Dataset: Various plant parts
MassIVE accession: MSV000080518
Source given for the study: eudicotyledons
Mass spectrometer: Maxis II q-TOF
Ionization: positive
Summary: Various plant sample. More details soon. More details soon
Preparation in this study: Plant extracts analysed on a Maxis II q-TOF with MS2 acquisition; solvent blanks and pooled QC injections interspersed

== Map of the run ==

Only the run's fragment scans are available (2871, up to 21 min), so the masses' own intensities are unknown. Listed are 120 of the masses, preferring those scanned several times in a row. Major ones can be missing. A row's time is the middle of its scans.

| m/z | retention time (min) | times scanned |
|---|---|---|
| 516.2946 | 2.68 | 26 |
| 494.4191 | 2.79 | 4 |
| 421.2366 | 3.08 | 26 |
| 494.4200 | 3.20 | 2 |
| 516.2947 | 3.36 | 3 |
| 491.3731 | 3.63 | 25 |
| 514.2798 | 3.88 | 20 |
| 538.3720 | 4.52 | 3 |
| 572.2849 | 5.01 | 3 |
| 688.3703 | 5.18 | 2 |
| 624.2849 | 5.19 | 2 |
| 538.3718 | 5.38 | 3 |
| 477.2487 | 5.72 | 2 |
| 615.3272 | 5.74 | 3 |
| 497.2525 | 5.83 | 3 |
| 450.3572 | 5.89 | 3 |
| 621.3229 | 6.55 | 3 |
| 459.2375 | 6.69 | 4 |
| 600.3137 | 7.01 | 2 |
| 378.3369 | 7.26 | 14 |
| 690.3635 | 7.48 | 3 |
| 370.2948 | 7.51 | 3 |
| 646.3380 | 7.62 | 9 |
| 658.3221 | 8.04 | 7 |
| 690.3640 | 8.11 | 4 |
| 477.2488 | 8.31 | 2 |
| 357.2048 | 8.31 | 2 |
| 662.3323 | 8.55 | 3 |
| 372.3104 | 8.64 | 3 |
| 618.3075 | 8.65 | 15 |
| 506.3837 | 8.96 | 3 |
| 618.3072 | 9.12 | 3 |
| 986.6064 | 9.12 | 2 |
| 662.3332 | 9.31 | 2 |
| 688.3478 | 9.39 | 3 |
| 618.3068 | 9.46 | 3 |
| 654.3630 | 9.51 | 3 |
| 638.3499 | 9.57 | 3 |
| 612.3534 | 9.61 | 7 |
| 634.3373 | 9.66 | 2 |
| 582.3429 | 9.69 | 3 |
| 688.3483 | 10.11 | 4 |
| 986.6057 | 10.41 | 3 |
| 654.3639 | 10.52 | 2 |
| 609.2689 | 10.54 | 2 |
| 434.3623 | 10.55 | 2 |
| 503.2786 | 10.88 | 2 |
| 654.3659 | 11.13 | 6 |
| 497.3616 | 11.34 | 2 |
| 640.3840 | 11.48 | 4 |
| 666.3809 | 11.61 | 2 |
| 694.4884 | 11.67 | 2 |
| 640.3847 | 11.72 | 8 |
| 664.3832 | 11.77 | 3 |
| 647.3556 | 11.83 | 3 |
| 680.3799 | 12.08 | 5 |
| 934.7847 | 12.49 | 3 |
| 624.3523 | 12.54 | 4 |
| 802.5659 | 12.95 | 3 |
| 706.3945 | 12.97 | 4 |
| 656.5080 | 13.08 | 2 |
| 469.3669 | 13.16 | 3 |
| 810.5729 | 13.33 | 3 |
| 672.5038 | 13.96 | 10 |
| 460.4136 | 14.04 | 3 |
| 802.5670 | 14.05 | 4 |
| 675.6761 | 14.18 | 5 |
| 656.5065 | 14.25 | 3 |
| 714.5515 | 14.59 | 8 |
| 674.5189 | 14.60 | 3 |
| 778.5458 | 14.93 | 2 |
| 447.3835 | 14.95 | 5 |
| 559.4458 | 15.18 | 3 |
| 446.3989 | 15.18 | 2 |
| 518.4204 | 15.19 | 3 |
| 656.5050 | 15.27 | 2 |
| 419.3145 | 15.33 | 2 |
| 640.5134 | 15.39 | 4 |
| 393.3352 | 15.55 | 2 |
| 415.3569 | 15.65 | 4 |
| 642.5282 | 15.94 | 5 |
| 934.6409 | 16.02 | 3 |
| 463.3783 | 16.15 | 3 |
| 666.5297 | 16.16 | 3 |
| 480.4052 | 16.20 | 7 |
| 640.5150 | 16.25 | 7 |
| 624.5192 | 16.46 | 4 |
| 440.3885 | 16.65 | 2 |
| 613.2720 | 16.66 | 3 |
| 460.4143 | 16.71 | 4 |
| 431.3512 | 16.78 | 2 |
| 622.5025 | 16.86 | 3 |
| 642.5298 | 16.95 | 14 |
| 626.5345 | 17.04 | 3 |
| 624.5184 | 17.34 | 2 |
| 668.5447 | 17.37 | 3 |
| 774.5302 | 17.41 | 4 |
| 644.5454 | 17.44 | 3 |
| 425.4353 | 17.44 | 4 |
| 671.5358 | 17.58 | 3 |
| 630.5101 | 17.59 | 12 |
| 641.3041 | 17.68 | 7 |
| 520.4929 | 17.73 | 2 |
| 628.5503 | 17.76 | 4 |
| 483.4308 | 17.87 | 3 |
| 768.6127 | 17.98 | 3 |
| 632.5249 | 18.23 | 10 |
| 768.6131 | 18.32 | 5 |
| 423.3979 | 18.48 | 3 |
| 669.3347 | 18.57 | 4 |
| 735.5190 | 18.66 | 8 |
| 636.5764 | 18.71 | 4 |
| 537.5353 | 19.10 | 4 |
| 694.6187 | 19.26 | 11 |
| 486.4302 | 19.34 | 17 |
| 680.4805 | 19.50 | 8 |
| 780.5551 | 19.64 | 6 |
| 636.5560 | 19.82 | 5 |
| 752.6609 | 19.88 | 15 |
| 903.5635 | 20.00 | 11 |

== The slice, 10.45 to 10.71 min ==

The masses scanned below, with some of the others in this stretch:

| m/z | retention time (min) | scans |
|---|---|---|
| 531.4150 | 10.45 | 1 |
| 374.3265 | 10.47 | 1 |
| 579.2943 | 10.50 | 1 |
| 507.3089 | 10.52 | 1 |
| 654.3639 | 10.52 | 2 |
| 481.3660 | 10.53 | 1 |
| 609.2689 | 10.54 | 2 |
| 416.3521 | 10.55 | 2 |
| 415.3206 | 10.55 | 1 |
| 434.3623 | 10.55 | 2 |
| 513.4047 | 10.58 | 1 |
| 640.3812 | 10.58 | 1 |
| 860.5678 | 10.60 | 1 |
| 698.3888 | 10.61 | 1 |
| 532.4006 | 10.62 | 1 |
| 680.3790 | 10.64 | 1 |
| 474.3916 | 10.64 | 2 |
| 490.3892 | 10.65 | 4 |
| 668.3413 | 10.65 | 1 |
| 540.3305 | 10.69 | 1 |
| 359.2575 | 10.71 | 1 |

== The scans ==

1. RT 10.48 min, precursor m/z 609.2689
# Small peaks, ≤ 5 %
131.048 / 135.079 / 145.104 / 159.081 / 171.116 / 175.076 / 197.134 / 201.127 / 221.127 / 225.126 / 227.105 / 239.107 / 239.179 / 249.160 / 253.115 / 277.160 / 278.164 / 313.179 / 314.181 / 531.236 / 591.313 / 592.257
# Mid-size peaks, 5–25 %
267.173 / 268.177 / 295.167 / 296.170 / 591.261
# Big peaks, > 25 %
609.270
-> Ion formula probably C34H41O10+. Estimated probability 0.59.
Peak formulas, by exact mass: 131.048 = C9H7O+; 135.079 = C9H11O+; 171.116 = C13H15+; 201.127 = C14H17O+; 225.126 = C16H17O+; 227.105 = C15H15O2+; 239.107 = C16H15O2+; 239.179 = C18H23+; 267.173 = C19H23O+; 295.167 = C20H23O2+; 313.179 = C20H25O3+; 531.236 = C32H35O7+ (loss of C2H6O3); 609.270 = precursor

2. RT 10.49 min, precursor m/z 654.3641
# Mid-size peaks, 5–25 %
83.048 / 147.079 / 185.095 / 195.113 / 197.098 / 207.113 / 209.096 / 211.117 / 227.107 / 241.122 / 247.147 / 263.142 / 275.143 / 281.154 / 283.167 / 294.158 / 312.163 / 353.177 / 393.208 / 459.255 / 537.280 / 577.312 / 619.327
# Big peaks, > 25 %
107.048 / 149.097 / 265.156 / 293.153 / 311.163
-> Composition C37H52NO9+; not identified further. Estimated probability 1.00. Class: Prenol lipids.
Peak formulas, by exact mass: 83.048 = C5H7O+; 107.048 = C7H7O+; 147.079 = C10H11O+; 185.095 = C13H13O+; 209.096 = C15H13O+; 211.117 = C8H19O6+; 227.107 = C15H15O2+; 241.122 = C16H17O2+; 247.147 = C19H19+; 263.142 = C19H19O+; 265.156 = C19H21O+; 275.143 = C20H19O+; 281.154 = C19H21O2+; 283.167 = C19H23O2+; 293.153 = C20H21O2+; 311.163 = C20H23O3+; 312.163 = C12H26NO8+; 353.177 = C25H23NO+•; 459.255 = C23H39O9+; 537.280 = C32H41O7+; 577.312 = C35H45O7+ (loss of C2H7NO2); 619.327 = C37H47O8+ (loss of H2O + NH3)

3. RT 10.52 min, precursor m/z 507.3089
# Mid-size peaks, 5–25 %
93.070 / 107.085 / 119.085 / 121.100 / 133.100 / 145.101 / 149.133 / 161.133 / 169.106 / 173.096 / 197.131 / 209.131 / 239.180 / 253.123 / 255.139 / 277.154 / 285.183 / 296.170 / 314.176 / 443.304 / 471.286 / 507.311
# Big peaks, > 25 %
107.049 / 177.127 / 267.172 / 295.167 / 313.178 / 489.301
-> Composition C32H43O5+; not identified further. Estimated probability 0.91.
Peak formulas, by exact mass: 93.070 = C7H9+; 107.049 = C7H7O+; 107.085 = C8H11+; 119.085 = C9H11+; 145.101 = C11H13+; 149.133 = C11H17+; 161.133 = C12H17+; 173.096 = C12H13O+; 177.127 = C12H17O+; 197.131 = C15H17+; 209.131 = C16H17+; 253.123 = C17H17O2+; 267.172 = C19H23O+; 285.183 = C19H25O2+; 295.167 = C20H23O2+; 313.178 = C20H25O3+; 471.286 = C32H39O3+ (loss of 2 H2O); 489.301 = C32H41O4+ (loss of H2O); 507.311 = precursor

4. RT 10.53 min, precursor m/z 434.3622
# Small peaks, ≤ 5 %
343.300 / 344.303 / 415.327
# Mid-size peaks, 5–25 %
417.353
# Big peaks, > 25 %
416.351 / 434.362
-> Composition C27H48NO3+; not identified further. A better scan would help confirm this. Estimated probability 0.95.
Peak formulas, by exact mass: 416.351 = C27H46NO2+ (loss of H2O); 434.362 = precursor

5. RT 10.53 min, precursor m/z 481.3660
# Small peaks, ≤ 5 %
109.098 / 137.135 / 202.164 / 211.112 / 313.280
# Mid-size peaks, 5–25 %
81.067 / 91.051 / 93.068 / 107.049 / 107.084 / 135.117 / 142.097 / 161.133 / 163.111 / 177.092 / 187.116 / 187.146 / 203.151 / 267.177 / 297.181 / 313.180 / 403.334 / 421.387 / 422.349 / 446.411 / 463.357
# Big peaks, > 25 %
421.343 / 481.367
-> Ion formula probably C32H49O3+. A better scan would help confirm this.

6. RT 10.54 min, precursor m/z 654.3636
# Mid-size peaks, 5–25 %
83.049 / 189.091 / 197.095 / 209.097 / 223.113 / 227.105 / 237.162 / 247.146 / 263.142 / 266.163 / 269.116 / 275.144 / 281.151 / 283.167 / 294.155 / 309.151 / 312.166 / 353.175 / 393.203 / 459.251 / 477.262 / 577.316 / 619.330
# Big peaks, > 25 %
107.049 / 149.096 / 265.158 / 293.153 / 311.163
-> Likely formula C37H48O9 ([M+NH4]+, ion C37H52NO9+). Estimated probability 0.96. Class: Prenol lipids.
Peak formulas, by exact mass: 83.049 = C5H7O+; 107.049 = C7H7O+; 149.096 = C10H13O+; 189.091 = C12H13O2+; 197.095 = C14H13O+; 209.097 = C15H13O+; 227.105 = C15H15O2+; 237.162 = C18H21+; 247.146 = C19H19+; 263.142 = C19H19O+; 265.158 = C19H21O+; 269.116 = C17H17O3+; 275.144 = C20H19O+; 281.151 = C19H21O2+; 283.167 = C19H23O2+; 293.153 = C20H21O2+; 311.163 = C20H23O3+; 353.175 = C22H25O4+; 393.203 = C25H29O4+; 459.251 = C30H35O4+; 477.262 = C30H37O5+; 577.316 = C35H45O7+ (loss of C2H7NO2)

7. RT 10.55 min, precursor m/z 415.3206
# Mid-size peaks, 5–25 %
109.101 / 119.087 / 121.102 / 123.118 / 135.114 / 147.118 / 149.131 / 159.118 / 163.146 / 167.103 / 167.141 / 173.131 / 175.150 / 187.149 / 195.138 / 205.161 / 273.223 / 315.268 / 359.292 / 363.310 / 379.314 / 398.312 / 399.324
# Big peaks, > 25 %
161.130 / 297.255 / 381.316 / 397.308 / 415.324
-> Neutral losses: H2O to 397.308. Formula candidates: C27H43O3+ 0.93. Assuming C27H43O3+: peaks explained: 397.308 C27H41O2+, 359.292 C24H39O2+, 315.268 C22H35O+, 297.255 C22H33+, 195.138 C12H19O2+, 173.131 C13H17+, 149.131 C11H17+, 109.101 C8H13+.

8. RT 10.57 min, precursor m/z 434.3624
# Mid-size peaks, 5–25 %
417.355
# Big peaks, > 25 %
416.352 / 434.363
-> Composition C27H48NO3+; not identified further. Estimated probability 0.97.
Peak formulas, by exact mass: 416.352 = C27H46NO2+ (loss of H2O); 434.363 = precursor

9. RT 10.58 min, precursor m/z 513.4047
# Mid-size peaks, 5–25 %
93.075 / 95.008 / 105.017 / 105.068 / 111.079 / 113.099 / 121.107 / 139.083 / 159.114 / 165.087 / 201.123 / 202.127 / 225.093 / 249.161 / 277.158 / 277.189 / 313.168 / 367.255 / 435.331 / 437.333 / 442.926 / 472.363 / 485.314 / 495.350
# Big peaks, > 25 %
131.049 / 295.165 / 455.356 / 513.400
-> By mass alone: 105.017 C3H5O4+.

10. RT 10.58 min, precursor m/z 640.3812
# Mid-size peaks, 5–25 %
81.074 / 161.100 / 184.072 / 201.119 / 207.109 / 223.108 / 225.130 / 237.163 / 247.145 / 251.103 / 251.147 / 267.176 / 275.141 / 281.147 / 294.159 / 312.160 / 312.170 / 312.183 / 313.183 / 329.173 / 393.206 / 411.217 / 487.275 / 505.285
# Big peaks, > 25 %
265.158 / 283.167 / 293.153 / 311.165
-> Ion formula probably C37H54NO8+. Estimated probability 0.57.
Peak formulas, by exact mass: 237.163 = C18H21+; 251.147 = C11H23O6+; 265.158 = C19H21O+; 275.141 = C20H19O+; 283.167 = C19H23O2+; 293.153 = C20H21O2+; 311.165 = C23H21N+•; 312.160 = C19H22NO3+; 313.183 = C13H29O8+; 329.173 = C20H25O4+; 393.206 = C25H29O4+; 411.217 = C25H31O5+

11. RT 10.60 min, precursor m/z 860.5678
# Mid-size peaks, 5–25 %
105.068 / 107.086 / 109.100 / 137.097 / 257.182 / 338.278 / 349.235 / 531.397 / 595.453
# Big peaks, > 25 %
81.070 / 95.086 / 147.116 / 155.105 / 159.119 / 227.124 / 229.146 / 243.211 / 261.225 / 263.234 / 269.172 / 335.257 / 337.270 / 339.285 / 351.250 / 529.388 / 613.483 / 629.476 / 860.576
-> By mass alone: 147.116 C11H15+, 137.097 C9H13O+, 95.086 C7H11+, 81.070 C6H9+.

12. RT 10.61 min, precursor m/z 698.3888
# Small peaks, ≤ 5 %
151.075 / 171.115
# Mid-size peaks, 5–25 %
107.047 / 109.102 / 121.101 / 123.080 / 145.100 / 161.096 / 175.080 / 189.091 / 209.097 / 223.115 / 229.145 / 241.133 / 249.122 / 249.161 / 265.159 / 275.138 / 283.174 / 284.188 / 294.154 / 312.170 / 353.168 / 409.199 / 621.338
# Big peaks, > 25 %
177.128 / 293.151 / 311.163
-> Ion formula probably C39H56NO10+. A better scan would help confirm this. Estimated probability 0.68.
Peak formulas, by exact mass: 109.102 = C8H13+; 123.080 = C8H11O+; 145.100 = C11H13+; 151.075 = C9H11O2+; 161.096 = C11H13O+; 189.091 = C12H13O2+; 209.097 = C15H13O+; 249.161 = C19H21+; 265.159 = C19H21O+; 283.174 = C12H27O7+; 293.151 = C20H21O2+; 311.163 = C20H23O3+; 312.170 = C20H24O3+•; 409.199 = C25H29O5+; 621.338 = C37H49O8+ (loss of C2H7NO2)

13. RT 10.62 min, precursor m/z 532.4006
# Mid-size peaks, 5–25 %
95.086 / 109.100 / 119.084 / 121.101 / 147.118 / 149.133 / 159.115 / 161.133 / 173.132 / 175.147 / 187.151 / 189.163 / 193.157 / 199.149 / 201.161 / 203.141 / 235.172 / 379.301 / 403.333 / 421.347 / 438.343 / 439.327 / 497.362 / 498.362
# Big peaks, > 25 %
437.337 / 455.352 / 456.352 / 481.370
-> Ion formula probably C32H54NO5+. A better scan would help confirm this.

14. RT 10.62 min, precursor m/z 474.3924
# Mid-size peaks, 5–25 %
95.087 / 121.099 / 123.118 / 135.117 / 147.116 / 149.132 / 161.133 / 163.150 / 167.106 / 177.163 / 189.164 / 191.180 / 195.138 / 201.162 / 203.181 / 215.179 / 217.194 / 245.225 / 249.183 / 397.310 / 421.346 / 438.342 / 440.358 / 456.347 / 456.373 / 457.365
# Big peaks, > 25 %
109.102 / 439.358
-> Likely formula C30H48O3 ([M+NH4]+, ion C30H52NO3+). Estimated probability 0.93.
Peak formulas, by exact mass: 135.117 = C10H15+; 147.116 = C11H15+; 149.132 = C11H17+; 161.133 = C12H17+; 167.106 = C10H15O2+; 177.163 = C13H21+; 189.164 = C14H21+; 195.138 = C12H19O2+; 201.162 = C15H21+; 215.179 = C16H23+; 217.194 = C16H25+; 245.225 = C18H29+; 249.183 = C16H25O2+; 397.310 = C27H41O2+; 421.346 = C30H45O+ (loss of 2 H2O + NH3); 439.358 = C30H47O2+ (loss of H2O + NH3); 457.365 = C30H49O3+ (loss of NH3)

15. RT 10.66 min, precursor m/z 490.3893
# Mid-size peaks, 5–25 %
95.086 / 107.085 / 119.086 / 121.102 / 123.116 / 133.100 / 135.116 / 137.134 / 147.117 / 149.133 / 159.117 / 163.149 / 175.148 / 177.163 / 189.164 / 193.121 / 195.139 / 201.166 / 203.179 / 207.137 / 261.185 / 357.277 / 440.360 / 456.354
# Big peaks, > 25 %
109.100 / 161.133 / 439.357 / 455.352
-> Likely formula C30H48O4 ([M+NH4]+, ion C30H52NO4+). Estimated probability 0.99. Class: Prenol lipids.
Peak formulas, by exact mass: 95.086 = C7H11+; 107.085 = C8H11+; 109.100 = C8H13+; 119.086 = C9H11+; 123.116 = C9H15+; 135.116 = C10H15+; 147.117 = C11H15+; 159.117 = C12H15+; 161.133 = C12H17+; 175.148 = C13H19+; 177.163 = C13H21+; 189.164 = C14H21+; 193.121 = C12H17O2+; 203.179 = C15H23+; 207.137 = C13H19O2+; 261.185 = C17H25O2+; 357.277 = C24H37O2+; 455.352 = C30H47O3+ (loss of H2O + NH3)

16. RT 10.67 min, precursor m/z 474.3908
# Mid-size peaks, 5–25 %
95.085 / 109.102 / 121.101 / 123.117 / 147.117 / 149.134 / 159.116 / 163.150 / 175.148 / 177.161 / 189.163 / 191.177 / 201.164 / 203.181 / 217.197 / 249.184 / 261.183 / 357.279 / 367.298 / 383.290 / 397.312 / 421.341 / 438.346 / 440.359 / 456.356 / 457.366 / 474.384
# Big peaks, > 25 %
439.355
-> Likely formula C30H48O3 ([M+NH4]+, ion C30H52NO3+). Estimated probability 0.94.
Peak formulas, by exact mass: 95.085 = C7H11+; 123.117 = C9H15+; 147.117 = C11H15+; 159.116 = C12H15+; 175.148 = C13H19+; 189.163 = C14H21+; 201.164 = C15H21+; 249.184 = C16H25O2+; 261.183 = C17H25O2+; 357.279 = C24H37O2+; 439.355 = C30H47O2+ (loss of H2O + NH3); 456.356 = C30H48O3+•; 457.366 = C30H49O3+ (loss of NH3)

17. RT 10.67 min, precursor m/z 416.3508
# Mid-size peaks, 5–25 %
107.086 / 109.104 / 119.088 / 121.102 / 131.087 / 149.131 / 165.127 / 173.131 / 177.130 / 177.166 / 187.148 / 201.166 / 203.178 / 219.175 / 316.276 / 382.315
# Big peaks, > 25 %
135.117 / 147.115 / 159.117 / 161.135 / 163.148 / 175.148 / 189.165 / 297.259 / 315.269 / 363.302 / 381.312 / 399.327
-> Likely formula C27H42O2 ([M+NH4]+, ion C27H46NO2+). Estimated probability 0.93.
Peak formulas, by exact mass: 107.086 = C8H11+; 135.117 = C10H15+; 147.115 = C11H15+; 149.131 = C11H17+; 163.148 = C12H19+; 165.127 = C11H17O+; 173.131 = C13H17+; 175.148 = C13H19+; 187.148 = C14H19+; 203.178 = C15H23+; 315.269 = C22H35O+; 316.276 = C22H36O+•; 363.302 = C27H39+ (loss of 2 H2O + NH3); 381.312 = C27H41O+ (loss of H2O + NH3); 399.327 = C27H43O2+ (loss of NH3)

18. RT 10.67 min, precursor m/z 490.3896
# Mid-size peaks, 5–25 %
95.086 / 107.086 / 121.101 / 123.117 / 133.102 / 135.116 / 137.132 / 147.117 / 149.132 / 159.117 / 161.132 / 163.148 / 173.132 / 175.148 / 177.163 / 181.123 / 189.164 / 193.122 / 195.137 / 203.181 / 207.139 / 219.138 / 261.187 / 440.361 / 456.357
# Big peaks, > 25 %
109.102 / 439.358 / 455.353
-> Likely formula C30H48O4 ([M+NH4]+, ion C30H52NO4+). Estimated probability 0.98.
Peak formulas, by exact mass: 95.086 = C7H11+; 109.102 = C8H13+; 135.116 = C10H15+; 137.132 = C10H17+; 147.117 = C11H15+; 149.132 = C11H17+; 159.117 = C12H15+; 161.132 = C12H17+; 163.148 = C12H19+; 173.132 = C13H17+; 175.148 = C13H19+; 177.163 = C13H21+; 181.123 = C11H17O2+; 189.164 = C14H21+; 193.122 = C12H17O2+; 195.137 = C12H19O2+; 207.139 = C13H19O2+; 219.138 = C14H19O2+; 455.353 = C30H47O3+ (loss of H2O + NH3)

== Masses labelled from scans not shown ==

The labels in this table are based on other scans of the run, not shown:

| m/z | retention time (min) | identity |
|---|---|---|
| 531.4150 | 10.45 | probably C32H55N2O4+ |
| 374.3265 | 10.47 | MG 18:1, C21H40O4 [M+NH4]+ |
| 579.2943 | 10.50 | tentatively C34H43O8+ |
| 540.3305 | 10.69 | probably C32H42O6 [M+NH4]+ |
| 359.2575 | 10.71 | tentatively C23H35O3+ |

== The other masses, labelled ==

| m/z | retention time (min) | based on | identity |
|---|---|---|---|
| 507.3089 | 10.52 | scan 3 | C32H43O5+ |
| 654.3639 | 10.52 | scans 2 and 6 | probably C37H48O9 [M+NH4]+ |
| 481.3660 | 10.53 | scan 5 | tentatively C32H49O3+ |
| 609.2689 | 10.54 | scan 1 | tentatively C34H41O10+ |
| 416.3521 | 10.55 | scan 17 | probably C27H42O2 [M+NH4]+ |
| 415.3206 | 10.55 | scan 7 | unknown |
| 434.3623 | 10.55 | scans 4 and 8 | probably C27H48NO3+ |
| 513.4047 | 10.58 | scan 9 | unknown |
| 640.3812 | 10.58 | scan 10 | tentatively C37H54NO8+ |
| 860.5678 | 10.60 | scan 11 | unknown |
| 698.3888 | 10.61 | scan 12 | tentatively C39H56NO10+ |
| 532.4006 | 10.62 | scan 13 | tentatively C32H54NO5+ |
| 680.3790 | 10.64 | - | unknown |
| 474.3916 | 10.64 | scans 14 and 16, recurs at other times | probably C30H48O3 [M+NH4]+ (perhaps background, or a peak's tail) |
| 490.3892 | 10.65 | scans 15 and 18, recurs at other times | probably C30H48O4 [M+NH4]+ (perhaps background, or a peak's tail) |
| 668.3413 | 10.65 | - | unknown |